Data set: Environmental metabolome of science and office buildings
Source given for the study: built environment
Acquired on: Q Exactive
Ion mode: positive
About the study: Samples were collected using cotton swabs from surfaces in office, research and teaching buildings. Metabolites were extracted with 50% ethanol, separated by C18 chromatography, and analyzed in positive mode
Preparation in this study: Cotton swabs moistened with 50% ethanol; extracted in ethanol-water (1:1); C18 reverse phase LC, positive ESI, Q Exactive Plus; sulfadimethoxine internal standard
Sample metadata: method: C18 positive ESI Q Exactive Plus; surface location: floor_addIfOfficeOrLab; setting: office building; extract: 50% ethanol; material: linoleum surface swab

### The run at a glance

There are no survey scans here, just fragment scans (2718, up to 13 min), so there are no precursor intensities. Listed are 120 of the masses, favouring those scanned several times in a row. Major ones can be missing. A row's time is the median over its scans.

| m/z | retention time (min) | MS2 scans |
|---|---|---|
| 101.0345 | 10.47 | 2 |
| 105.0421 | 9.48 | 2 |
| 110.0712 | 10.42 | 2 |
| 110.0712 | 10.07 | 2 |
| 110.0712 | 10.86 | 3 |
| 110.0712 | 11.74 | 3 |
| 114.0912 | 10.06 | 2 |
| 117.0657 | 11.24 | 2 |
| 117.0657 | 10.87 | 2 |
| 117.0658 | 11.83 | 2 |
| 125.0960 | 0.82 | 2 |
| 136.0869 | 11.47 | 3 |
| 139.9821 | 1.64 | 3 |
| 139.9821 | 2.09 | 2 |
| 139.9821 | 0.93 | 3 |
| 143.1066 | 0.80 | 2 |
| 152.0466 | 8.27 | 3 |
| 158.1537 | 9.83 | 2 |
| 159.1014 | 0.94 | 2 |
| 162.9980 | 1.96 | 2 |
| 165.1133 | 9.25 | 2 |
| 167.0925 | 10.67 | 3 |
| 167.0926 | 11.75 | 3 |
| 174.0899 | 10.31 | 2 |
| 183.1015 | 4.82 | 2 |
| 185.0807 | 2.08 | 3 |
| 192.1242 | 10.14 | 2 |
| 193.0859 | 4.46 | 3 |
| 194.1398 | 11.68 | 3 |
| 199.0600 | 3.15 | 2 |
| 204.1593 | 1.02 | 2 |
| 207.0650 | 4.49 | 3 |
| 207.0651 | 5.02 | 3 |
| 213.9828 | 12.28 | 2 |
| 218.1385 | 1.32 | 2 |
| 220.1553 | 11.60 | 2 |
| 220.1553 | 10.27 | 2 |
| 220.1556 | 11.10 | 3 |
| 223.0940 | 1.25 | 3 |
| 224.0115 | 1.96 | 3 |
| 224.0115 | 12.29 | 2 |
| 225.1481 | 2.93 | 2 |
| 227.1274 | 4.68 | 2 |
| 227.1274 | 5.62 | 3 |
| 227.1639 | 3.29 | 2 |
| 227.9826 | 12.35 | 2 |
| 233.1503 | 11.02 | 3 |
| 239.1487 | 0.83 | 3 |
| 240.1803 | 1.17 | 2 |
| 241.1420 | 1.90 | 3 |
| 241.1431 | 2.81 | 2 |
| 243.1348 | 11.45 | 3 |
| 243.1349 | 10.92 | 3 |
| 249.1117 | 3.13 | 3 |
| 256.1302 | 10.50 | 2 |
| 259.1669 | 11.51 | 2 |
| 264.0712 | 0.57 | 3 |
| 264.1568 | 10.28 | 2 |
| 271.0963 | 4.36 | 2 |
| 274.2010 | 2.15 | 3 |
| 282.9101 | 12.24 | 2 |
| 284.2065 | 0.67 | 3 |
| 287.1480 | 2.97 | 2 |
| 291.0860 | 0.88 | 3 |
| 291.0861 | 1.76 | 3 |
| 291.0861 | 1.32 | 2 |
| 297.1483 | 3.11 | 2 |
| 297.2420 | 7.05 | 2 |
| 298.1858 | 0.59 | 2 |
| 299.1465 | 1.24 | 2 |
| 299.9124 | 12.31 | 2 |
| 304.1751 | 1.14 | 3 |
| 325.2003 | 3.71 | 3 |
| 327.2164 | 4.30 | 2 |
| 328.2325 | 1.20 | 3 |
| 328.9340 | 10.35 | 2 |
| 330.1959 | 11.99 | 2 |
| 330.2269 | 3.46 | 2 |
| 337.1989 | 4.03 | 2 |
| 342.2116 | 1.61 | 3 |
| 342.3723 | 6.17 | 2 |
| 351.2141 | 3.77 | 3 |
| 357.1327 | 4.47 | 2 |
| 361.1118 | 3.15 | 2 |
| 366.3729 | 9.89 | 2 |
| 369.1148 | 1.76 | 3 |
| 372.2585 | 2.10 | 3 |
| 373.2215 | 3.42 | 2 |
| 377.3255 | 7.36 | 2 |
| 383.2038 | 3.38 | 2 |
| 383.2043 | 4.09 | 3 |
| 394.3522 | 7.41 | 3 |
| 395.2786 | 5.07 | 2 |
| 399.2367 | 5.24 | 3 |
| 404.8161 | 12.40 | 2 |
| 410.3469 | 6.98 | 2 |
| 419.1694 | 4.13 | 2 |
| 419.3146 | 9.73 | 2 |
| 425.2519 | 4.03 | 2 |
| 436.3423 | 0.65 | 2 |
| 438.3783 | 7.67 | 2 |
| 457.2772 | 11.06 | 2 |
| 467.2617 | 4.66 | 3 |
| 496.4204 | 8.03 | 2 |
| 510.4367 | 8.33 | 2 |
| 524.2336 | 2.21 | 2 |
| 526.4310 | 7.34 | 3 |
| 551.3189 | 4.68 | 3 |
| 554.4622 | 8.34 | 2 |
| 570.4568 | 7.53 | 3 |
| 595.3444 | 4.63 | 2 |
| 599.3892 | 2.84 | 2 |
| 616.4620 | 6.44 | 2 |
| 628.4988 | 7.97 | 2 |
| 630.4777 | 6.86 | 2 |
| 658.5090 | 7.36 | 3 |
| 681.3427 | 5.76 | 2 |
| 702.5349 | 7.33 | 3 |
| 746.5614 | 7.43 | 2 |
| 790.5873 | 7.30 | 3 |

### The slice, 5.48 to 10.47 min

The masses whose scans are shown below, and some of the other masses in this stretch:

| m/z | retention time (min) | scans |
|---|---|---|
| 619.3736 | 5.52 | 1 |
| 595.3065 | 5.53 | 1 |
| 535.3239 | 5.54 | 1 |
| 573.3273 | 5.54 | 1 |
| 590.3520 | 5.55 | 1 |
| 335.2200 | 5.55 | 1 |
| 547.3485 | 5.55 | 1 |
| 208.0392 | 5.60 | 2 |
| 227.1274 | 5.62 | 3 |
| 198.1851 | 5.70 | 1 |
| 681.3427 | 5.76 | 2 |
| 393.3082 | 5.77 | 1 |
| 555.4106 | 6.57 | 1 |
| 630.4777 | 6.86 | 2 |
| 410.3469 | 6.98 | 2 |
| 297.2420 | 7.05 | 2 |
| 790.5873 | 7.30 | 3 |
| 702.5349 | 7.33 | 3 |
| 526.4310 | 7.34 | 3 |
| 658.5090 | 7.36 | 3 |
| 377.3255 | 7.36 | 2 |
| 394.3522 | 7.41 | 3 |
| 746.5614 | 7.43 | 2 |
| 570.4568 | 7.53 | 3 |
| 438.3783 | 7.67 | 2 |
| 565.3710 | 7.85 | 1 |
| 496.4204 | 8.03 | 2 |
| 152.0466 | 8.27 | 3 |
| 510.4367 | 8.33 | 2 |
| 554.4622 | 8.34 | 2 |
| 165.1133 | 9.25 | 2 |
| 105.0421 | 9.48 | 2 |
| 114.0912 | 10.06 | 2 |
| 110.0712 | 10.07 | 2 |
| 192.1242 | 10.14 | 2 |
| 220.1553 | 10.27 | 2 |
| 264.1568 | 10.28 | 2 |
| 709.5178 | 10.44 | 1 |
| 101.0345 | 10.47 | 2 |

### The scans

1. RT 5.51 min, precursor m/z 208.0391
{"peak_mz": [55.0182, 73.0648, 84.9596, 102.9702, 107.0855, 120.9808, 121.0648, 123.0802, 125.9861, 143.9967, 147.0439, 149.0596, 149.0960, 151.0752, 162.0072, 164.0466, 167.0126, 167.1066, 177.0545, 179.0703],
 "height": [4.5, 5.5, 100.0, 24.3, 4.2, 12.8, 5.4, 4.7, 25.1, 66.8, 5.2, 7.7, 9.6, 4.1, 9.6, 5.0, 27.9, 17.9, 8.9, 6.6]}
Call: Reads as calcium adduct ion (CaC7H10N3O2+). A better scan would help confirm this. Estimated probability 0.79.

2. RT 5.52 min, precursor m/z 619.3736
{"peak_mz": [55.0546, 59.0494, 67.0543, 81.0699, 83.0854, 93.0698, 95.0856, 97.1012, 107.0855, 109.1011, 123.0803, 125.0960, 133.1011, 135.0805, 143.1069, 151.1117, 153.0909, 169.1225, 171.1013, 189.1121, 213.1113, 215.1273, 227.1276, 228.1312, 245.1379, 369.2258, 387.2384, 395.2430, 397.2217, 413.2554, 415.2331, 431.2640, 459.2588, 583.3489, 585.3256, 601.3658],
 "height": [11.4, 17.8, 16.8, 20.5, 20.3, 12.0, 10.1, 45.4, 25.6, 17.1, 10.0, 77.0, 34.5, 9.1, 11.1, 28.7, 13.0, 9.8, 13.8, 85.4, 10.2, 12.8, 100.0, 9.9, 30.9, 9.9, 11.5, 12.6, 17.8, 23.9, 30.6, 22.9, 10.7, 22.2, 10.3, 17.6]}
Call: Fragments with one fitting formula: 171.1013 C9H15O3+, 169.1225 C10H17O2+, 153.0909 C9H13O2+, 151.1117 C10H15O+, 143.1069 C8H15O2+, 135.0805 C9H11O+, 133.1011 C10H13+, 125.0960 C8H13O+, 123.0803 C8H11O+, 109.1011 C8H13+, 107.0855 C8H11+, 97.1012 C7H13+, 95.0856 C7H11+, 93.0698 C7H9+, 83.0854 C6H11+, 81.0699 C6H9+, 67.0543 C5H7+, 59.0494 C3H7O+, 55.0546 C4H7+.

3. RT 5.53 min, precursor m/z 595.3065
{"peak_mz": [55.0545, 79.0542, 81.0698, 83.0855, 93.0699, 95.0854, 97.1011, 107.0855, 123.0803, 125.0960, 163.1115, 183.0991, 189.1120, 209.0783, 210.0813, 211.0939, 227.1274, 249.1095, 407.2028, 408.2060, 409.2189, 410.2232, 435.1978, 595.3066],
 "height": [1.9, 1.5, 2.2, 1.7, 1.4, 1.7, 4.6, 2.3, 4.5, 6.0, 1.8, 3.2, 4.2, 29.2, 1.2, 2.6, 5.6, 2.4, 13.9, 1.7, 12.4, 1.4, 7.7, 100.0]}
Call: Fragments with one fitting formula: 163.1115 C11H15O+, 125.0960 C8H13O+, 123.0803 C8H11O+, 107.0855 C8H11+, 97.1011 C7H13+, 95.0854 C7H11+, 83.0855 C6H11+, 81.0698 C6H9+, 79.0542 C6H7+, 55.0545 C4H7+.

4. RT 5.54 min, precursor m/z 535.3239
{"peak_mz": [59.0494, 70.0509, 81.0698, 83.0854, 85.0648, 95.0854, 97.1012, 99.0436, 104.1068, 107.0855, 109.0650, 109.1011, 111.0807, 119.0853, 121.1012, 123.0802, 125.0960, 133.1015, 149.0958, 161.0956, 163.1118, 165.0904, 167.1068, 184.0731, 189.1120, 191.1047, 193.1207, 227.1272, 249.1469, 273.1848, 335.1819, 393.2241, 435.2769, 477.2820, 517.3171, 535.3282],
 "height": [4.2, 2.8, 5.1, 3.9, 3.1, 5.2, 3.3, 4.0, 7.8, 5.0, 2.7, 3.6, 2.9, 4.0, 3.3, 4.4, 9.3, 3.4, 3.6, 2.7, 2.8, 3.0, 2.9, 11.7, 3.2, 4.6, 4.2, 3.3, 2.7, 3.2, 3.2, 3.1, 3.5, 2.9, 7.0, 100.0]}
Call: Fragments with one fitting formula: 167.1068 C10H15O2+, 163.1118 C11H15O+, 149.0958 C10H13O+, 133.1015 C10H13+, 125.0960 C8H13O+, 123.0802 C8H11O+, 121.1012 C9H13+, 119.0853 C9H11+, 111.0807 C7H11O+, 109.1011 C8H13+, 109.0650 C7H9O+, 107.0855 C8H11+, 104.1068 C5H14NO+, 99.0436 C5H7O2+, 97.1012 C7H13+, 95.0854 C7H11+, 85.0648 C5H9O+, 83.0854 C6H11+, 81.0698 C6H9+, 59.0494 C3H7O+.

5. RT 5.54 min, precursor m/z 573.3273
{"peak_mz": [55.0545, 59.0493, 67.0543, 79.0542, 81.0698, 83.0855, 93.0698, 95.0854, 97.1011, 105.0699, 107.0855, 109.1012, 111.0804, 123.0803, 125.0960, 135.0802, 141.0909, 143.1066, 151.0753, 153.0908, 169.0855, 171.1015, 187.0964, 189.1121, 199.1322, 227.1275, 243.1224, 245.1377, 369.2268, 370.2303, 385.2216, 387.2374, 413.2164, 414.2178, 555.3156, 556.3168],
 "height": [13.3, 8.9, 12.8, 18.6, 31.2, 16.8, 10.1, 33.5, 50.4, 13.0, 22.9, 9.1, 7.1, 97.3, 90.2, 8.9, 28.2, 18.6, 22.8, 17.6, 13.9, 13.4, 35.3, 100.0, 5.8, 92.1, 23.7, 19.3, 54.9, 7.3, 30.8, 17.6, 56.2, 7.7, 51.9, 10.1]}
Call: Tentative composition C29H49O11+. This ion alone may not settle the call. Estimated probability 0.56.
Assigned peaks:
55.0545 C4H7+
59.0493 C3H7O+
67.0543 C5H7+
79.0542 C6H7+
81.0698 C6H9+
83.0855 C6H11+
93.0698 C7H9+
95.0854 C7H11+
97.1011 C7H13+
105.0699 C8H9+
107.0855 C8H11+
109.1012 C8H13+
111.0804 C7H11O+
123.0803 C8H11O+
125.0960 C8H13O+
135.0802 C9H11O+
141.0909 C8H13O2+
143.1066 C8H15O2+
151.0753 C9H11O2+
153.0908 C9H13O2+
169.0855 C9H13O3+
171.1015 C9H15O3+
187.0964 C9H15O4+
189.1121 C9H17O4+
199.1322 C11H19O3+
227.1275 C12H19O4+
243.1224 C12H19O5+
245.1377 C12H21O5+
369.2268 C20H33O6+
385.2216 C20H33O7+
387.2374 C20H35O7+
413.2164 C21H33O8+
555.3156 C29H47O10+ loss of H2O

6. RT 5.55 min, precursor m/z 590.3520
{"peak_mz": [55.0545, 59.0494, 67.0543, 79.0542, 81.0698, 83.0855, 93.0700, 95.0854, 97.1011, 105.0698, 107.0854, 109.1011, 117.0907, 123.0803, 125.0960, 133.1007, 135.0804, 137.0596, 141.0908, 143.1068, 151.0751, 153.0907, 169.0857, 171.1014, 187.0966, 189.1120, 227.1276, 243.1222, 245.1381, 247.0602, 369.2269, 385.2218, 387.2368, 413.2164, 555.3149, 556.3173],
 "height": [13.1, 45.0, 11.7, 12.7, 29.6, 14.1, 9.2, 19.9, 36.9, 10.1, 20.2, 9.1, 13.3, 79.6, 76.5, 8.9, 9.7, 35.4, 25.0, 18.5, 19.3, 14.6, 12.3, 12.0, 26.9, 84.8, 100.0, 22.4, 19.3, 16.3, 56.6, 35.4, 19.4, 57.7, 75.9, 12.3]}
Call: Tentative composition C29H52NO11+. Estimated probability 0.67.
Assigned peaks:
55.0545 C4H7+
59.0494 C3H7O+
67.0543 C5H7+
79.0542 C6H7+
81.0698 C6H9+
83.0855 C6H11+
93.0700 C7H9+
95.0854 C7H11+
97.1011 C7H13+
105.0698 C8H9+
107.0854 C8H11+
109.1011 C8H13+
117.0907 C6H13O2+
123.0803 C8H11O+
125.0960 C8H13O+
133.1007 C10H13+
135.0804 C9H11O+
137.0596 C8H9O2+
141.0908 C8H13O2+
143.1068 C8H15O2+
151.0751 C9H11O2+
153.0907 C9H13O2+
169.0857 C9H13O3+
171.1014 C9H15O3+
187.0966 C9H15O4+
189.1120 C9H17O4+
227.1276 C12H19O4+
243.1222 C12H19O5+
245.1381 C12H21O5+
247.0602 C13H11O5+
369.2269 C20H33O6+
385.2218 C20H33O7+
387.2368 C20H35O7+
413.2164 C21H33O8+
555.3149 C29H47O10+ loss of H2O + NH3

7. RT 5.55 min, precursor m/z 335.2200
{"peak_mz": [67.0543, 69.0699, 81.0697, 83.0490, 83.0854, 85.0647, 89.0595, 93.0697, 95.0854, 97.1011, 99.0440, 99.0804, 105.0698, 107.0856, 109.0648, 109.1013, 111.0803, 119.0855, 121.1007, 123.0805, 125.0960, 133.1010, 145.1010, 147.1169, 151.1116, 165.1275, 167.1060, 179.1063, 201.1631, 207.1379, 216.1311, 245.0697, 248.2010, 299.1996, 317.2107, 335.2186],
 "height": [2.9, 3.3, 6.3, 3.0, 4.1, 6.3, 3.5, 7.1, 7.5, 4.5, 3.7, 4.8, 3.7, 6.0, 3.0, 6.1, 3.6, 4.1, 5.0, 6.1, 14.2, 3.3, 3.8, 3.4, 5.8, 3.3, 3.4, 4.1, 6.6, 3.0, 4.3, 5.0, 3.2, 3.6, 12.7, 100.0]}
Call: Tentative composition C18H32NaO4+. Estimated probability 0.56.
Assigned peaks:
67.0543 C5H7+
69.0699 C5H9+
81.0697 C6H9+
83.0490 C5H7O+
83.0854 C6H11+
85.0647 C5H9O+
93.0697 C7H9+
95.0854 C7H11+
97.1011 C7H13+
99.0440 C5H7O2+
99.0804 C6H11O+
105.0698 C8H9+
107.0856 C8H11+
109.0648 C7H9O+
109.1013 C8H13+
111.0803 C7H11O+
119.0855 C9H11+
121.1007 C9H13+
123.0805 C8H11O+
125.0960 C8H13O+
133.1010 C10H13+
145.1010 C11H13+
147.1169 C11H15+
151.1116 C10H15O+
165.1275 C11H17O+
167.1060 C10H15O2+
179.1063 C11H15O2+
201.1631 C15H21+
207.1379 C13H19O2+
335.2186 C18H32NaO4+ (precursor)

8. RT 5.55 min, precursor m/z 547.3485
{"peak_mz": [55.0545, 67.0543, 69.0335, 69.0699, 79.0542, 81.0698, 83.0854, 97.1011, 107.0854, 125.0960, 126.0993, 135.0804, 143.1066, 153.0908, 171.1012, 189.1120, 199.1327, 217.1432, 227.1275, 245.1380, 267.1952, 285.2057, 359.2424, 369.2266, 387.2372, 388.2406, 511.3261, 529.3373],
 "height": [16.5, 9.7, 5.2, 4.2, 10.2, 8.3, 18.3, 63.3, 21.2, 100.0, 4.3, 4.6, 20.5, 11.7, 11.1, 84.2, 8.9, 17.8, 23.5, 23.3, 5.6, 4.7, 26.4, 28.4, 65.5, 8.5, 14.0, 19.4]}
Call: C28H51O10+; most likely C28H50O10 as [M+H]+. No structure assigned. Estimated probability 0.85.
Assigned peaks:
55.0545 C4H7+
67.0543 C5H7+
69.0335 C4H5O+
69.0699 C5H9+
79.0542 C6H7+
81.0698 C6H9+
83.0854 C6H11+
97.1011 C7H13+
107.0854 C8H11+
125.0960 C8H13O+
135.0804 C9H11O+
143.1066 C8H15O2+
153.0908 C9H13O2+
171.1012 C9H15O3+
189.1120 C9H17O4+
199.1327 C11H19O3+
217.1432 C11H21O4+
227.1275 C12H19O4+
245.1380 C12H21O5+
267.1952 C16H27O3+
285.2057 C16H29O4+
359.2424 C19H35O6+
369.2266 C20H33O6+
387.2372 C20H35O7+
511.3261 C28H47O8+ loss of 2 H2O
529.3373 C28H49O9+ loss of H2O

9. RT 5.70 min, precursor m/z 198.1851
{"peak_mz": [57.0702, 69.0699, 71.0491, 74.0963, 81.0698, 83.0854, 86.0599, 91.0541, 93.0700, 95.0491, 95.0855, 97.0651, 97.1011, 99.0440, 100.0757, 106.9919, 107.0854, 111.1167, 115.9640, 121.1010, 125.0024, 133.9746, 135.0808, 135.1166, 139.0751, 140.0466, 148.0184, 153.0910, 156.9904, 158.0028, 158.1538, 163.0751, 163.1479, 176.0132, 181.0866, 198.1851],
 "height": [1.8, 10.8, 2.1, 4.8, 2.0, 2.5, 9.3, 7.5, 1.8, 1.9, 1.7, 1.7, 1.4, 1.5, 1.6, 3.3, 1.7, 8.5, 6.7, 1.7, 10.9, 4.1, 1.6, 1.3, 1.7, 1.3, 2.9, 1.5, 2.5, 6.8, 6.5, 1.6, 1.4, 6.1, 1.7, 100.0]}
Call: Composition C12H24NO+; not identified further. Estimated probability 0.97.
Assigned peaks:
57.0702 C4H9+
69.0699 C5H9+
71.0491 C4H7O+
74.0963 C4H12N+
81.0698 C6H9+
83.0854 C6H11+
86.0599 C4H8NO+
91.0541 C7H7+
93.0700 C7H9+
95.0491 C6H7O+
95.0855 C7H11+
97.0651 C6H9O+
97.1011 C7H13+
100.0757 C5H10NO+ loss of C7H14
107.0854 C8H11+
111.1167 C8H15+ loss of C4H9NO
121.1010 C9H13+
135.1166 C10H15+
158.1538 C9H20NO+ loss of C3H4
163.1479 C12H19+ loss of H2O + NH3
198.1851 C12H24NO+ (precursor)

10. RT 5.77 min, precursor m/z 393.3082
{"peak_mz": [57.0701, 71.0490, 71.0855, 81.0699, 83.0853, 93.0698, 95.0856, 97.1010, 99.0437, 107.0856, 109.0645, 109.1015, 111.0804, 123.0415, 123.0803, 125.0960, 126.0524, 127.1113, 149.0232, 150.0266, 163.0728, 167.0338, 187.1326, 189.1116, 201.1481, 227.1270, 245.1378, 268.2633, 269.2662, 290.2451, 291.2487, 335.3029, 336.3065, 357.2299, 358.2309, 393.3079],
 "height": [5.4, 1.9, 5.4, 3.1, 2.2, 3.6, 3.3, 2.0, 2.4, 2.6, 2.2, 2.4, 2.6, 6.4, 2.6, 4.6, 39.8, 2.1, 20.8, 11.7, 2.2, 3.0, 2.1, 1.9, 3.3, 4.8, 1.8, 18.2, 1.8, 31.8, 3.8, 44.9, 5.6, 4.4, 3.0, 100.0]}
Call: Composition C21H42N2NaO3+; not identified further. This ion alone may not settle the call. Estimated probability 0.91.
Assigned peaks:
57.0701 C4H9+
71.0490 C4H7O+
71.0855 C5H11+
81.0699 C6H9+
83.0853 C6H11+
93.0698 C7H9+
95.0856 C7H11+
97.1010 C7H13+
99.0437 C5H7O2+
107.0856 C8H11+
109.0645 C7H9O+
109.1015 C8H13+
111.0804 C7H11O+
123.0415 C5H8NaO2+
123.0803 C8H11O+
125.0960 C8H13O+
126.0524 C4H9NNaO2+
127.1113 C8H15O+
163.0728 C8H12NaO2+
187.1326 C10H19O3+
201.1481 C11H21O3+
268.2633 C17H34NO+
290.2451 C17H33NNaO+
335.3029 C19H40N2NaO+ loss of C2H2O2
393.3079 C21H42N2NaO3+ (precursor)

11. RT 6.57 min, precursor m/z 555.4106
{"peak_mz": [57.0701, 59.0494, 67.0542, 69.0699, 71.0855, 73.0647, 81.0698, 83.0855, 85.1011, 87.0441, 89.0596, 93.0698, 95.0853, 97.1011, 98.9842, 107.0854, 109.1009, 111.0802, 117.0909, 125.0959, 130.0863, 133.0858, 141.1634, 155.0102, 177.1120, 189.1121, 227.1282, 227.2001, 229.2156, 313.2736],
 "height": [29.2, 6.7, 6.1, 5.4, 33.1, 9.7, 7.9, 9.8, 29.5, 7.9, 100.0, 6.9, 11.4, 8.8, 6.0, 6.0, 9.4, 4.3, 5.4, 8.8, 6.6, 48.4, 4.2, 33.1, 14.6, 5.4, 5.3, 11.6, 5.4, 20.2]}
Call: C28H59O10+; most likely C28H58O10 as [M+H]+. No structure assigned. Estimated probability 0.92. Class: Organooxygen compounds.
Possible structures for C28H58O10 [M+H]+ (probability):
CCCCCCCCCCOCCOCCOCCOCCOCCOCCOCCOCCOCCO: 52%
CC(C)CCCCCCCOCCOCCOCCOCCOCCOCCOCCOCCOCCO: 6%
not listed: 42%
Assigned peaks:
57.0701 C4H9+
59.0494 C3H7O+
67.0542 C5H7+
69.0699 C5H9+
71.0855 C5H11+
73.0647 C4H9O+
81.0698 C6H9+
83.0855 C6H11+
85.1011 C6H13+
87.0441 C4H7O2+
89.0596 C4H9O2+
93.0698 C7H9+
95.0853 C7H11+
97.1011 C7H13+
107.0854 C8H11+
109.1009 C8H13+
111.0802 C7H11O+
117.0909 C6H13O2+
125.0959 C8H13O+
133.0858 C6H13O3+
141.1634 C10H21+
177.1120 C8H17O4+
189.1121 C9H17O4+
227.1282 C12H19O4+
227.2001 C14H27O2+
229.2156 C14H29O2+

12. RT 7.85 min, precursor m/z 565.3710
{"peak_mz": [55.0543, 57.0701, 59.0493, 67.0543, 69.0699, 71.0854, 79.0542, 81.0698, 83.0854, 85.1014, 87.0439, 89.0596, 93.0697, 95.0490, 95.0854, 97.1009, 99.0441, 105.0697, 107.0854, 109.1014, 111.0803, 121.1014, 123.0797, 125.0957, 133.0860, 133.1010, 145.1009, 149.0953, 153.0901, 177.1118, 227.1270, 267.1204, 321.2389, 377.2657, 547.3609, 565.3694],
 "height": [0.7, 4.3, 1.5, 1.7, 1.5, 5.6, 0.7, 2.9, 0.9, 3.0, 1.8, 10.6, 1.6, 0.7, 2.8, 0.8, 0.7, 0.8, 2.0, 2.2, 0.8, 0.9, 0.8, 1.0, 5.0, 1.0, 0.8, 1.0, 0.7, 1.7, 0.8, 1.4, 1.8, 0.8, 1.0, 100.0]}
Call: C30H54NaO8+; most likely C30H54O8 as [M+Na]+. No structure assigned. This ion alone may not settle the call. Estimated probability 0.91.
Assigned peaks:
55.0543 C4H7+
57.0701 C4H9+
59.0493 C3H7O+
67.0543 C5H7+
69.0699 C5H9+
71.0854 C5H11+
79.0542 C6H7+
81.0698 C6H9+
83.0854 C6H11+
85.1014 C6H13+
87.0439 C4H7O2+
93.0697 C7H9+
95.0490 C6H7O+
95.0854 C7H11+
97.1009 C7H13+
99.0441 C5H7O2+
105.0697 C8H9+
107.0854 C8H11+
109.1014 C8H13+
111.0803 C7H11O+
121.1014 C9H13+
123.0797 C8H11O+
125.0957 C8H13O+
133.1010 C10H13+
145.1009 C11H13+
149.0953 C10H13O+
153.0901 C9H13O2+
227.1270 C12H19O4+
267.1204 C12H20NaO5+
321.2389 C18H34NaO3+
377.2657 C21H38NaO4+
547.3609 C30H52NaO7+ loss of H2O
565.3694 C30H54NaO8+ (precursor)

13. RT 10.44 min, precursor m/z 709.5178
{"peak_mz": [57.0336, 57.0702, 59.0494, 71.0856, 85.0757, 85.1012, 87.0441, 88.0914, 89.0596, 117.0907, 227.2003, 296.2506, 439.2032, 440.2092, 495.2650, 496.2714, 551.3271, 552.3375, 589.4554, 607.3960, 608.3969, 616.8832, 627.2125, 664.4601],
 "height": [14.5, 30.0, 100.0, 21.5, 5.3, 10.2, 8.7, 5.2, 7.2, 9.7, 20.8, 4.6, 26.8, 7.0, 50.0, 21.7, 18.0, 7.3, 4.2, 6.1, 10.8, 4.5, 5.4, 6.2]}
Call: Fragments with one fitting formula: 117.0907 C6H13O2+, 89.0596 C4H9O2+, 87.0441 C4H7O2+, 85.1012 C6H13+, 85.0757 C4H9N2+, 71.0856 C5H11+, 59.0494 C3H7O+, 57.0702 C4H9+, 57.0336 C3H5O+.

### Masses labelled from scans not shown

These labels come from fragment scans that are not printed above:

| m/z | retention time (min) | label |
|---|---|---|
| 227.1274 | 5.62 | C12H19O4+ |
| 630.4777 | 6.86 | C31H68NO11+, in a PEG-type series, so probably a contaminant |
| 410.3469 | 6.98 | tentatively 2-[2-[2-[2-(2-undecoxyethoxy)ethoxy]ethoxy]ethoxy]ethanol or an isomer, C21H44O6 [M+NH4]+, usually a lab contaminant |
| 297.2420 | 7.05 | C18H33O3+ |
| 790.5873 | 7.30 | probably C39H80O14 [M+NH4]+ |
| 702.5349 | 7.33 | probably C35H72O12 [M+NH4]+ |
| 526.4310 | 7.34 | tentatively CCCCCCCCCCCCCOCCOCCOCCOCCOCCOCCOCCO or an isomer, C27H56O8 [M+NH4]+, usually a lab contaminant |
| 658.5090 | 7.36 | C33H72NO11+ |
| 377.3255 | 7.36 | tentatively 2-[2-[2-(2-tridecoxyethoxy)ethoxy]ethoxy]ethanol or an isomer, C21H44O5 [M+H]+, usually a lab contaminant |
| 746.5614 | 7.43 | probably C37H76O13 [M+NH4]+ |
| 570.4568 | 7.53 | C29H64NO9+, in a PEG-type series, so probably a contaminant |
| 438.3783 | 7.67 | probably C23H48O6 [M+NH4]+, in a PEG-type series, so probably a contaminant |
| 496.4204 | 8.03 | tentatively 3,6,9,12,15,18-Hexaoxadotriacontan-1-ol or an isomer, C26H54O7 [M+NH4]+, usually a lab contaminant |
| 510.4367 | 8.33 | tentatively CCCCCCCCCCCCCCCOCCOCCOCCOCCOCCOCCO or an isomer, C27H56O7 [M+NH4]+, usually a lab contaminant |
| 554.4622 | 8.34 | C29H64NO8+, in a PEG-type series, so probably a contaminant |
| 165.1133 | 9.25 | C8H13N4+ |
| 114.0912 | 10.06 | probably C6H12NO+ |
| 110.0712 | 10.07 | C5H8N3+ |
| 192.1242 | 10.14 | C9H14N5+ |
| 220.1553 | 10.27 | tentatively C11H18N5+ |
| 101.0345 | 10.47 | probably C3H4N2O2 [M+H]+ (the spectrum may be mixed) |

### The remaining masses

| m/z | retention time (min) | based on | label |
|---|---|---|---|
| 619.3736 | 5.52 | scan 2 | no label |
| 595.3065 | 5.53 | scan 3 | no label |
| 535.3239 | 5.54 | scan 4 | no label |
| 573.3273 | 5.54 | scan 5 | tentatively C29H49O11+ |
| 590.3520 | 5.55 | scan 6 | tentatively C29H52NO11+ |
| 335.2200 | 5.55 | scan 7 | tentatively C18H32NaO4+ |
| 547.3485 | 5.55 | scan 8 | probably C28H50O10 [M+H]+ |
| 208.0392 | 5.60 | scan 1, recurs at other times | probably a calcium adduct ion (perhaps background, or a peak's tail) |
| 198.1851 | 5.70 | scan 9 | C12H24NO+ |
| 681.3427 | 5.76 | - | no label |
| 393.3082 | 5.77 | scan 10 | probably C21H42N2NaO3+ |
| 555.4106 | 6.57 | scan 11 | probably C28H58O10 [M+H]+, in a PEG-type series, so probably a contaminant |
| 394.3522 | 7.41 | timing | probably [M+NH4]+ of the molecule that gives 377.3255 (C21H44O5), usually a lab contaminant |
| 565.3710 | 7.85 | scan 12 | probably C30H54O8 [M+Na]+ |
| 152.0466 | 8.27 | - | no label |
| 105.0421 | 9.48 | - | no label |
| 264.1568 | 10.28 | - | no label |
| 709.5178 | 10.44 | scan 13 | no label |

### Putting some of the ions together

- At 7.36 min, 2 masses probably come from one molecule, tentatively 2-[2-[2-(2-tridecoxyethoxy)ethoxy]ethoxy]ethanol or an isomer (C21H44O5), usually a lab contaminant: 377.3255 [M+H]+ and 394.3522 [M+NH4]+.